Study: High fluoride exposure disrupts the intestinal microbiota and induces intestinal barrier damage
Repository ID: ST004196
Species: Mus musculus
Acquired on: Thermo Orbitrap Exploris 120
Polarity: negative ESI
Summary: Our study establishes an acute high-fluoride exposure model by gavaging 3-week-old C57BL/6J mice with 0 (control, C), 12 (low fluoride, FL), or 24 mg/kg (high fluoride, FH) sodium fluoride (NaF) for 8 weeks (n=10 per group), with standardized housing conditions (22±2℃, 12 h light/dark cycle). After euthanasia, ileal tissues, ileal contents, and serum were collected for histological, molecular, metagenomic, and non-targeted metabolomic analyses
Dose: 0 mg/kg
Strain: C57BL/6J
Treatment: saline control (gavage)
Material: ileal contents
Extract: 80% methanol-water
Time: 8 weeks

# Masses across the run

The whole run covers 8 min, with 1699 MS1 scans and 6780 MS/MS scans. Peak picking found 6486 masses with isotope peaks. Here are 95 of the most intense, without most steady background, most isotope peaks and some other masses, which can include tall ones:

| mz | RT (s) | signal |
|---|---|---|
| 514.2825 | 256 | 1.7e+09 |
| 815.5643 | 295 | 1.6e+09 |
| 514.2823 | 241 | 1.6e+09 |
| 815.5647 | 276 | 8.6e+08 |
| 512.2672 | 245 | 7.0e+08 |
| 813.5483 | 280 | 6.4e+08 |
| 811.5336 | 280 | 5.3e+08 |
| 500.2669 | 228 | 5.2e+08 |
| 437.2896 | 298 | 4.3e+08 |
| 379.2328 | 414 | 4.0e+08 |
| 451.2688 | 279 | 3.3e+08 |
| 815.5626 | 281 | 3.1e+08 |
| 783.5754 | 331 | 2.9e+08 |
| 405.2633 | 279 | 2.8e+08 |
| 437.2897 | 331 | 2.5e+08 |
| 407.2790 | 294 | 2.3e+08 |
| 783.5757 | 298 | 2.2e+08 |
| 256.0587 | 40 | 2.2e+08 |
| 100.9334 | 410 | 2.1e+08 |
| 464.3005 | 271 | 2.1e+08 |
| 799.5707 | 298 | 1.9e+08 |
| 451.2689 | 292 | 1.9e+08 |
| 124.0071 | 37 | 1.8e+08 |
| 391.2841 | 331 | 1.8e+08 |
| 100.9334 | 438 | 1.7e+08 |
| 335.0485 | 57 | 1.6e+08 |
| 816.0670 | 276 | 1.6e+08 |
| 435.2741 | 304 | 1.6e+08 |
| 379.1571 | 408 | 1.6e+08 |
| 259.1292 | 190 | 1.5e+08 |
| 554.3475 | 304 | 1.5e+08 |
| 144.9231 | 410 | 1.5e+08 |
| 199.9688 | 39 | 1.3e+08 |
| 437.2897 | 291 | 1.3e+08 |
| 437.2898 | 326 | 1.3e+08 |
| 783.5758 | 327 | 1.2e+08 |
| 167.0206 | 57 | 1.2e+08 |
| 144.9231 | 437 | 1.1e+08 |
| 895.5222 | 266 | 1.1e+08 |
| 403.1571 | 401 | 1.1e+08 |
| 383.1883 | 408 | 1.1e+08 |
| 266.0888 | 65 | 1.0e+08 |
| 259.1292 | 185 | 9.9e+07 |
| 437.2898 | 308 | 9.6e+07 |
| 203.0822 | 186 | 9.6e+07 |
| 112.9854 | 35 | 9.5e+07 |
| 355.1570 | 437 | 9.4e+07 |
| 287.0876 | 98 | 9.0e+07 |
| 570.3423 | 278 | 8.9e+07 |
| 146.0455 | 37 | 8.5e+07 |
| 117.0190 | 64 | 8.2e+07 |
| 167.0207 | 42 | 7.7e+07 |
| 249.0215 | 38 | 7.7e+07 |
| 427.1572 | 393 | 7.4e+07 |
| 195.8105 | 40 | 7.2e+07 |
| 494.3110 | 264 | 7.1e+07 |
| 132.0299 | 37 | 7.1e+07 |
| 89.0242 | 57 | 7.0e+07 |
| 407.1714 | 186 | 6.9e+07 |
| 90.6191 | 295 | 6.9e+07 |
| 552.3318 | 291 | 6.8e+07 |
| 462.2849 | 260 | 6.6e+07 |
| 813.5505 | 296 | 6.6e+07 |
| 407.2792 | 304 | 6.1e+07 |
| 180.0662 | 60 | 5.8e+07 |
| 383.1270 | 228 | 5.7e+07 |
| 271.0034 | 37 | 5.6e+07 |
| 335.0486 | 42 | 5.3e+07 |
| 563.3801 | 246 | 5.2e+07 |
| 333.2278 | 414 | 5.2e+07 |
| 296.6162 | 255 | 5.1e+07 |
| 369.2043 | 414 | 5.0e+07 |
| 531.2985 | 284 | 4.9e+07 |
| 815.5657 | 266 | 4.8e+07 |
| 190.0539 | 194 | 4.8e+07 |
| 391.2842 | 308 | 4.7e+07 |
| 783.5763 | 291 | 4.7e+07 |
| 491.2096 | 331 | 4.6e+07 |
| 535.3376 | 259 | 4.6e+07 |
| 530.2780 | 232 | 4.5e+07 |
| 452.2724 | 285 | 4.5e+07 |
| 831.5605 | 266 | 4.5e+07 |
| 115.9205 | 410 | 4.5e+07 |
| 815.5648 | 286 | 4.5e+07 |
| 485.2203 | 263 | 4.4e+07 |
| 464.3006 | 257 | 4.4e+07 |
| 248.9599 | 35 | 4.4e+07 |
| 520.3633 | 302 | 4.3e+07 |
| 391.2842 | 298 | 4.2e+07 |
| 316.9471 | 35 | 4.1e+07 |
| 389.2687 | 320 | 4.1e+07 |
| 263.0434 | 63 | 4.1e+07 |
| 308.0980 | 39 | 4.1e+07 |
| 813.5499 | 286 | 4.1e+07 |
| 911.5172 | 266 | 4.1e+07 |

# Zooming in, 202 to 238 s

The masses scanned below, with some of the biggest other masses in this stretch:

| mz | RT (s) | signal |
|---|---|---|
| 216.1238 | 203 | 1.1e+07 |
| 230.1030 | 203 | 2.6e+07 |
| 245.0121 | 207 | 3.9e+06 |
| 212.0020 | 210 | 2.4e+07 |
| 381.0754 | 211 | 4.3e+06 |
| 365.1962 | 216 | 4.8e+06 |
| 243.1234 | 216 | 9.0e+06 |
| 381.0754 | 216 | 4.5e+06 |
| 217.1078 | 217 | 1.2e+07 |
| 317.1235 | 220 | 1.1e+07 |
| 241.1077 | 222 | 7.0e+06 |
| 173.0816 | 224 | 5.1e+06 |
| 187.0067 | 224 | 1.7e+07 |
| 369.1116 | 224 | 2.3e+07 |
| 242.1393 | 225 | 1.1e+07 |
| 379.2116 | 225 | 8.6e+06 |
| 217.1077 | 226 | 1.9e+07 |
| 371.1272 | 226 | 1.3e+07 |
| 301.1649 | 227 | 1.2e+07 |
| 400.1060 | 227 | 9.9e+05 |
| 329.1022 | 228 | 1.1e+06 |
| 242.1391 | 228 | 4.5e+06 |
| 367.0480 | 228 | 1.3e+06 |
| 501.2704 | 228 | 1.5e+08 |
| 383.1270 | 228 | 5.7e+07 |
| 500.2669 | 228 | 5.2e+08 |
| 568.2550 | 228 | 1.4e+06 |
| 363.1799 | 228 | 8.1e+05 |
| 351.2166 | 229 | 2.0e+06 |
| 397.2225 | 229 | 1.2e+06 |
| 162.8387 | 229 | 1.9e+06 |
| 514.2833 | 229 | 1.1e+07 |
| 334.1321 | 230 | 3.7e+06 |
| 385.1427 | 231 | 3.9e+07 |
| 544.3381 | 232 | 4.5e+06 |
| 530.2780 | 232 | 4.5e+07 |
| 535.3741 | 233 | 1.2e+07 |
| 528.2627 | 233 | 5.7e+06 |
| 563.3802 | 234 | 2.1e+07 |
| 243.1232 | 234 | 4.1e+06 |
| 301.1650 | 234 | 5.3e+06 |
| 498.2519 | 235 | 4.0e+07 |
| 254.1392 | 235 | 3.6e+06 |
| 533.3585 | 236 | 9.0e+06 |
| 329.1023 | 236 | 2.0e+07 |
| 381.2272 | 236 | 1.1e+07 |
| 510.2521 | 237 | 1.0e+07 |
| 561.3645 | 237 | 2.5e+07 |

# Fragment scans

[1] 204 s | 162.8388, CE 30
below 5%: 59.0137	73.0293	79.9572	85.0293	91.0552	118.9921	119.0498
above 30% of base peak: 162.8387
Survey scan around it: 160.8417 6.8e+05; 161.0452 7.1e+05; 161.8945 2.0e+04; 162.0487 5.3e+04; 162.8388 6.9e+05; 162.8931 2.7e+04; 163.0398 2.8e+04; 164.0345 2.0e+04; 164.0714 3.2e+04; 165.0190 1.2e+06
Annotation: Formula: undetermined. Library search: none.

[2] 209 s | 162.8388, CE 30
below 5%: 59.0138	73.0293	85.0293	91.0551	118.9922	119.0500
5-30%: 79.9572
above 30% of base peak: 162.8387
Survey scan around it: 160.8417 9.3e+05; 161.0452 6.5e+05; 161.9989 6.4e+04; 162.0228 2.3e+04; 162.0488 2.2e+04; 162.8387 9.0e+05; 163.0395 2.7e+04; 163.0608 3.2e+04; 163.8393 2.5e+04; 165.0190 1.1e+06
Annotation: Formula: undetermined. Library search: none.

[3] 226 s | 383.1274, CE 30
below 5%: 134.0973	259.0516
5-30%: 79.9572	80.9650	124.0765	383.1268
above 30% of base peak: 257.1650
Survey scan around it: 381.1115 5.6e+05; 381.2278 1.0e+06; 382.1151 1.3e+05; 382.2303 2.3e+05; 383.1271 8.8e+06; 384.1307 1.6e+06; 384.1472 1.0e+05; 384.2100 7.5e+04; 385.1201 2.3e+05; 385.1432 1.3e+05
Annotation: Formula only (level 4): ion C17H23N2O6S-; adduct uncertain.
Annotated peaks:
  383.1268 = precursor
  257.1650 = C16H21N2O-
  124.0765 = C7H10NO-
  80.9650 = HO3S-

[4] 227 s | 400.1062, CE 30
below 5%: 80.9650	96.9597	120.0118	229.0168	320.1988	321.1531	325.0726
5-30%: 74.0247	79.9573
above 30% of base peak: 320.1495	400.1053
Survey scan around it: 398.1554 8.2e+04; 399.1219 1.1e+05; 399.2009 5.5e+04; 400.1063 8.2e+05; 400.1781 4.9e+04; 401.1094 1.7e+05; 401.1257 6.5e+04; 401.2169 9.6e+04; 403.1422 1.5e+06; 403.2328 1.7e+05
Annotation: Losses from the precursor: SO3 to 320.1495. Candidate ion formulas, none certain: C17H22NO8S-, score 0.89. The first would be C17H23NO8S as [M-H]-. Under C17H22NO8S-: fragment formulas: 320.1495 C17H22NO5-, 74.0247 C2H4NO2-. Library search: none.

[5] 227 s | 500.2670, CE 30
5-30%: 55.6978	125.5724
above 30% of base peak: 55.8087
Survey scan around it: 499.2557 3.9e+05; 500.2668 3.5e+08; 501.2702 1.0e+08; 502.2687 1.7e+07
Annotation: Tentative composition C25H42NO7S-. A better scan would help confirm this. Much of the strong signal is not assigned to this ion.

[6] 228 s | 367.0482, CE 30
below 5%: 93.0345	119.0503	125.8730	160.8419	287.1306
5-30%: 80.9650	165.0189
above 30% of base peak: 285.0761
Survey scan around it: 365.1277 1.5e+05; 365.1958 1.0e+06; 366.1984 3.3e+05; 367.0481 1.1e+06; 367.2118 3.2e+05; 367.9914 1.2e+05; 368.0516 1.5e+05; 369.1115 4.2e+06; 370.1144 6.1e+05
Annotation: Likely formula C15H14O6S ([M+HCOO]-, ion C16H15O8S-). This ion alone may not settle the call. (p = 0.88).
Annotated peaks:
  285.0761 = C16H13O5- (H2O3S lost)
  165.0189 = C8H5O4-
  80.9650 = HO3S-

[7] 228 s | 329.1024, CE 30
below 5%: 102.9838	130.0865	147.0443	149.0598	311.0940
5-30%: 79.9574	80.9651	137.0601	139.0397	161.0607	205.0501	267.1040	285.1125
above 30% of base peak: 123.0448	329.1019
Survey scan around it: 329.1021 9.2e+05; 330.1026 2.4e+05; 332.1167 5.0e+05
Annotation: The ion is C18H17O6-. (p = 1.00).
Annotated peaks:
  329.1019 = precursor
  285.1125 = C17H17O4- (CO2 lost)
  205.0501 = C11H9O4-
  161.0607 = C10H9O2-
  147.0443 = C9H7O2-
  139.0397 = C7H7O3-
  137.0601 = C8H9O2-
  123.0448 = C7H7O2-

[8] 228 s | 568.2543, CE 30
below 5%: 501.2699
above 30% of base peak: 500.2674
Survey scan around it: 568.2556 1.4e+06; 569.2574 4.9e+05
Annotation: Tentative composition C26H43NNaO9S-. This ion alone may not settle the call. (p = 0.50).
Annotated peaks:
  500.2674 = C25H42NO7S- (CHNaO2 lost)

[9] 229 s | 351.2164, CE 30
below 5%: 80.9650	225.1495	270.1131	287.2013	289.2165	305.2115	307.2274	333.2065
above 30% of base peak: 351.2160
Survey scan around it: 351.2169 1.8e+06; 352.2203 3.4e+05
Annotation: The ion is C20H31O5-. (p = 1.00).
Annotated peaks:
  351.2160 = precursor
  333.2065 = C20H29O4- (H2O lost)
  307.2274 = C19H31O3- (CO2 lost)
  305.2115 = C19H29O3- (CH2O2 lost)
  289.2165 = C19H29O2- (CH2O3 lost)
  287.2013 = C19H27O2- (CH2O2 + H2O lost)
  225.1495 = C13H21O3-

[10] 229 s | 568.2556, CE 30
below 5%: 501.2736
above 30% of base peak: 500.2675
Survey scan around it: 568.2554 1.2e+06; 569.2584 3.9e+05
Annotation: Tentative composition C26H43NNaO9S-. This ion alone may not settle the call. (p = 0.61).
Annotated peaks:
  500.2675 = C25H42NO7S- (CHNaO2 lost)

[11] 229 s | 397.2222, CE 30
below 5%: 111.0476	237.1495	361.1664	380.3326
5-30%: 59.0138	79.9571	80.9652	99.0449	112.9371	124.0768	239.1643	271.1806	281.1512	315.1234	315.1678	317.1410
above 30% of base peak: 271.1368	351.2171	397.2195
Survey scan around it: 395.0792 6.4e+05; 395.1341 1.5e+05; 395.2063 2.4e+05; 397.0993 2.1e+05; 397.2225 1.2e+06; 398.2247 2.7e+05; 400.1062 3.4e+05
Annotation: Losses from the precursor: CH2O2 to 351.2171. Formula: undetermined. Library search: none.

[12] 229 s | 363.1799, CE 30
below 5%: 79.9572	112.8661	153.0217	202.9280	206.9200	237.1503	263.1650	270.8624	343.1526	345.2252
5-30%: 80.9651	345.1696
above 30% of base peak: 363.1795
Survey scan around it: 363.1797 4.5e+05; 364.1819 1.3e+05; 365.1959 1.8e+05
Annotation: The ion is C20H27O6-. A better scan would help confirm this.

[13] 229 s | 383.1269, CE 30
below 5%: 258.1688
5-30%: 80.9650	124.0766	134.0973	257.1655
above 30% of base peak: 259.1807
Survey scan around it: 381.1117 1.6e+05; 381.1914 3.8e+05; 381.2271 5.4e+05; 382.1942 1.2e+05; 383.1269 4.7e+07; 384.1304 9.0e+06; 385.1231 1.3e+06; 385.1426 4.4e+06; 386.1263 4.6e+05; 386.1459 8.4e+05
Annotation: Candidate ion formulas, none certain: C17H23N2O6S-, score 0.51. The first would be C17H24N2O6S as [M-H]-. Under C17H23N2O6S-: fragment formulas: 259.1807 C16H23N2O-, 257.1655 C16H21N2O-, 134.0973 C9H12N-, 124.0766 C7H10NO-, 80.9650 HO3S-. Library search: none.

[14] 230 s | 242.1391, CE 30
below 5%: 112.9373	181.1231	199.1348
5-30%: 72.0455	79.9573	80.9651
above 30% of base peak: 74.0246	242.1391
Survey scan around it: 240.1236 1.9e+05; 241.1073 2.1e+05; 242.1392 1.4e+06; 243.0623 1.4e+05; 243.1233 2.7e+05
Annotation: Likely formula C12H21NO4 ([M-H]-, ion C12H20NO4-). (p = 0.98).
Annotated peaks:
  242.1391 = precursor
  74.0246 = C2H4NO2-
  72.0455 = C3H6NO-

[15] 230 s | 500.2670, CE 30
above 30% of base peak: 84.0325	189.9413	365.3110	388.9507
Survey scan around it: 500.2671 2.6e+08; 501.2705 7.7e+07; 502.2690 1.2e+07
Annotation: Tentative composition C25H42NO7S-. A better scan would help confirm this. Much of the strong signal is not assigned to this ion.

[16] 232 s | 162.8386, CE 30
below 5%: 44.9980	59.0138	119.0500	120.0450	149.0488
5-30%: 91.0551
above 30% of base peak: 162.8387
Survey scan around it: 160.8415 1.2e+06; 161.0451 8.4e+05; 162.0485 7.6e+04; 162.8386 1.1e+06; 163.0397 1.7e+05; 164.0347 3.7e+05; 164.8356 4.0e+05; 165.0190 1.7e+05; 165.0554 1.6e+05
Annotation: Formula: undetermined. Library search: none.

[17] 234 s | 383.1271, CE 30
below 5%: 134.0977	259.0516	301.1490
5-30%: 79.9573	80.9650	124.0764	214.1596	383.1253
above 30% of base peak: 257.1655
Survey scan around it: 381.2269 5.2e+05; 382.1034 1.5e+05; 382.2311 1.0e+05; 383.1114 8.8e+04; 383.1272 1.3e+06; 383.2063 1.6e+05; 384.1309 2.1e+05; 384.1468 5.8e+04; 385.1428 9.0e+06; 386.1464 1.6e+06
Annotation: Candidate ion formulas, none certain: C17H23N2O6S-, score 0.65. The first would be C17H24N2O6S as [M-H]-. Under C17H23N2O6S-: fragment formulas: 257.1655 C16H21N2O-, 214.1596 C15H20N-, 124.0764 C7H10NO-, 80.9650 HO3S-. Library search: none.

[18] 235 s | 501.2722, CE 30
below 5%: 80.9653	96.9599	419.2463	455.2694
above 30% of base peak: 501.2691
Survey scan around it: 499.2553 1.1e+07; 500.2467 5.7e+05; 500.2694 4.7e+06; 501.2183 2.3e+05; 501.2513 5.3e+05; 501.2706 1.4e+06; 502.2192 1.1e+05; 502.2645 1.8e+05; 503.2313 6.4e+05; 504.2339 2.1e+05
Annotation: Tentative composition C25H42NO7S-. What was isolated is the M+1 isotope of that ion. (p = 0.53)

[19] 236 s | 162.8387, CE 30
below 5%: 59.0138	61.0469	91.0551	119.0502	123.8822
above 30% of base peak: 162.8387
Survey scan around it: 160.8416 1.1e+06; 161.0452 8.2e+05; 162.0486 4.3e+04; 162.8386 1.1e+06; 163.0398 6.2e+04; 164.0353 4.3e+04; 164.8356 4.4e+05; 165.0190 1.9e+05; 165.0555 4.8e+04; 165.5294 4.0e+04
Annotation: Formula: undetermined. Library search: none.

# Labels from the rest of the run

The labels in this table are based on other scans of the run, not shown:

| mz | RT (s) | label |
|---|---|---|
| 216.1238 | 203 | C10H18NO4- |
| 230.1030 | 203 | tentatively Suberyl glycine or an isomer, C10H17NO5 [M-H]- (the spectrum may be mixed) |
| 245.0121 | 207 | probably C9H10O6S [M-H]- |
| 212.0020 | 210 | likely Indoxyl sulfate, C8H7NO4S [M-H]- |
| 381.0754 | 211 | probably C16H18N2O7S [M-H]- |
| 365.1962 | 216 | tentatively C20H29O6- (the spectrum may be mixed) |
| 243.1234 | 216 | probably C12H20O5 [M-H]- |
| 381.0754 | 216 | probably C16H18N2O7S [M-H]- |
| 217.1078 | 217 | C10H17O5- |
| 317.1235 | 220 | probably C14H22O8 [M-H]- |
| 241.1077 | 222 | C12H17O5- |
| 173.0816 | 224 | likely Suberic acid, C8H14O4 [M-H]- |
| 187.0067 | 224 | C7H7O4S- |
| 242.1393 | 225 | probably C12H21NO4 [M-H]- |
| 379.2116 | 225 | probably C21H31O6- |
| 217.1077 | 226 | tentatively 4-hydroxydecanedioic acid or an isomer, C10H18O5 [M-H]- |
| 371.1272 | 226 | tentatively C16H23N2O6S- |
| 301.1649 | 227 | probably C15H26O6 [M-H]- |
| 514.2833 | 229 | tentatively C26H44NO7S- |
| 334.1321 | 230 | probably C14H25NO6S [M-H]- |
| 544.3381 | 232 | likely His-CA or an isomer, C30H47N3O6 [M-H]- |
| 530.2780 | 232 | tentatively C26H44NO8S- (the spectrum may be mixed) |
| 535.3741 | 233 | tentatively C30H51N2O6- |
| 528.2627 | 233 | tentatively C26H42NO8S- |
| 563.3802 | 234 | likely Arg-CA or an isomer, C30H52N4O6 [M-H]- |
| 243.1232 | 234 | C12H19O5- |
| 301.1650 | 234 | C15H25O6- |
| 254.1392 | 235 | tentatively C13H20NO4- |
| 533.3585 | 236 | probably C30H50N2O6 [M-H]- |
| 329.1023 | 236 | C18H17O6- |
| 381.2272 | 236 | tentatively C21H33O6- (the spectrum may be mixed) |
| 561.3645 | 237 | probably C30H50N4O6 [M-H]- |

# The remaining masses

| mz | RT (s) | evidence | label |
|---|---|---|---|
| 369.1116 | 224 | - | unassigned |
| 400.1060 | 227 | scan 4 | unassigned |
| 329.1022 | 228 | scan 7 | C18H17O6- |
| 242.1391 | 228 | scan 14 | probably C12H21NO4 [M-H]- |
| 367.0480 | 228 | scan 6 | probably C15H14O6S [M+HCOO]- |
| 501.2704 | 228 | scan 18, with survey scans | probably an isotope peak of 500.2669 |
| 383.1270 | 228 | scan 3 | C17H23N2O6S- |
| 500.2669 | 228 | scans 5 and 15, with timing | probably [M+HCOO]- of the molecule that gives 514.2833 (tentatively C24H41NO5S) |
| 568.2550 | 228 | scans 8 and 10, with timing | tentatively C26H43NNaO9S-, though it may just be [M+CF3COO]- of the molecule that gives 514.2833 (tentatively C24H41NO5S) |
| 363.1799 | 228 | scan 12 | probably C20H27O6- |
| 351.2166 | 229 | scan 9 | C20H31O5- |
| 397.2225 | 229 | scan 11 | unassigned |
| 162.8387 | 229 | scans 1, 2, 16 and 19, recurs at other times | unassigned (perhaps background, or a peak's tail) |
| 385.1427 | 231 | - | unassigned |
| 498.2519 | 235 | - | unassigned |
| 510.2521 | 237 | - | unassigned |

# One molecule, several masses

- At 229 s, 2 masses probably come from one molecule, C24H41NO5S: 514.2833 [M+CH3COO]- and 500.2669 [M+HCOO]-.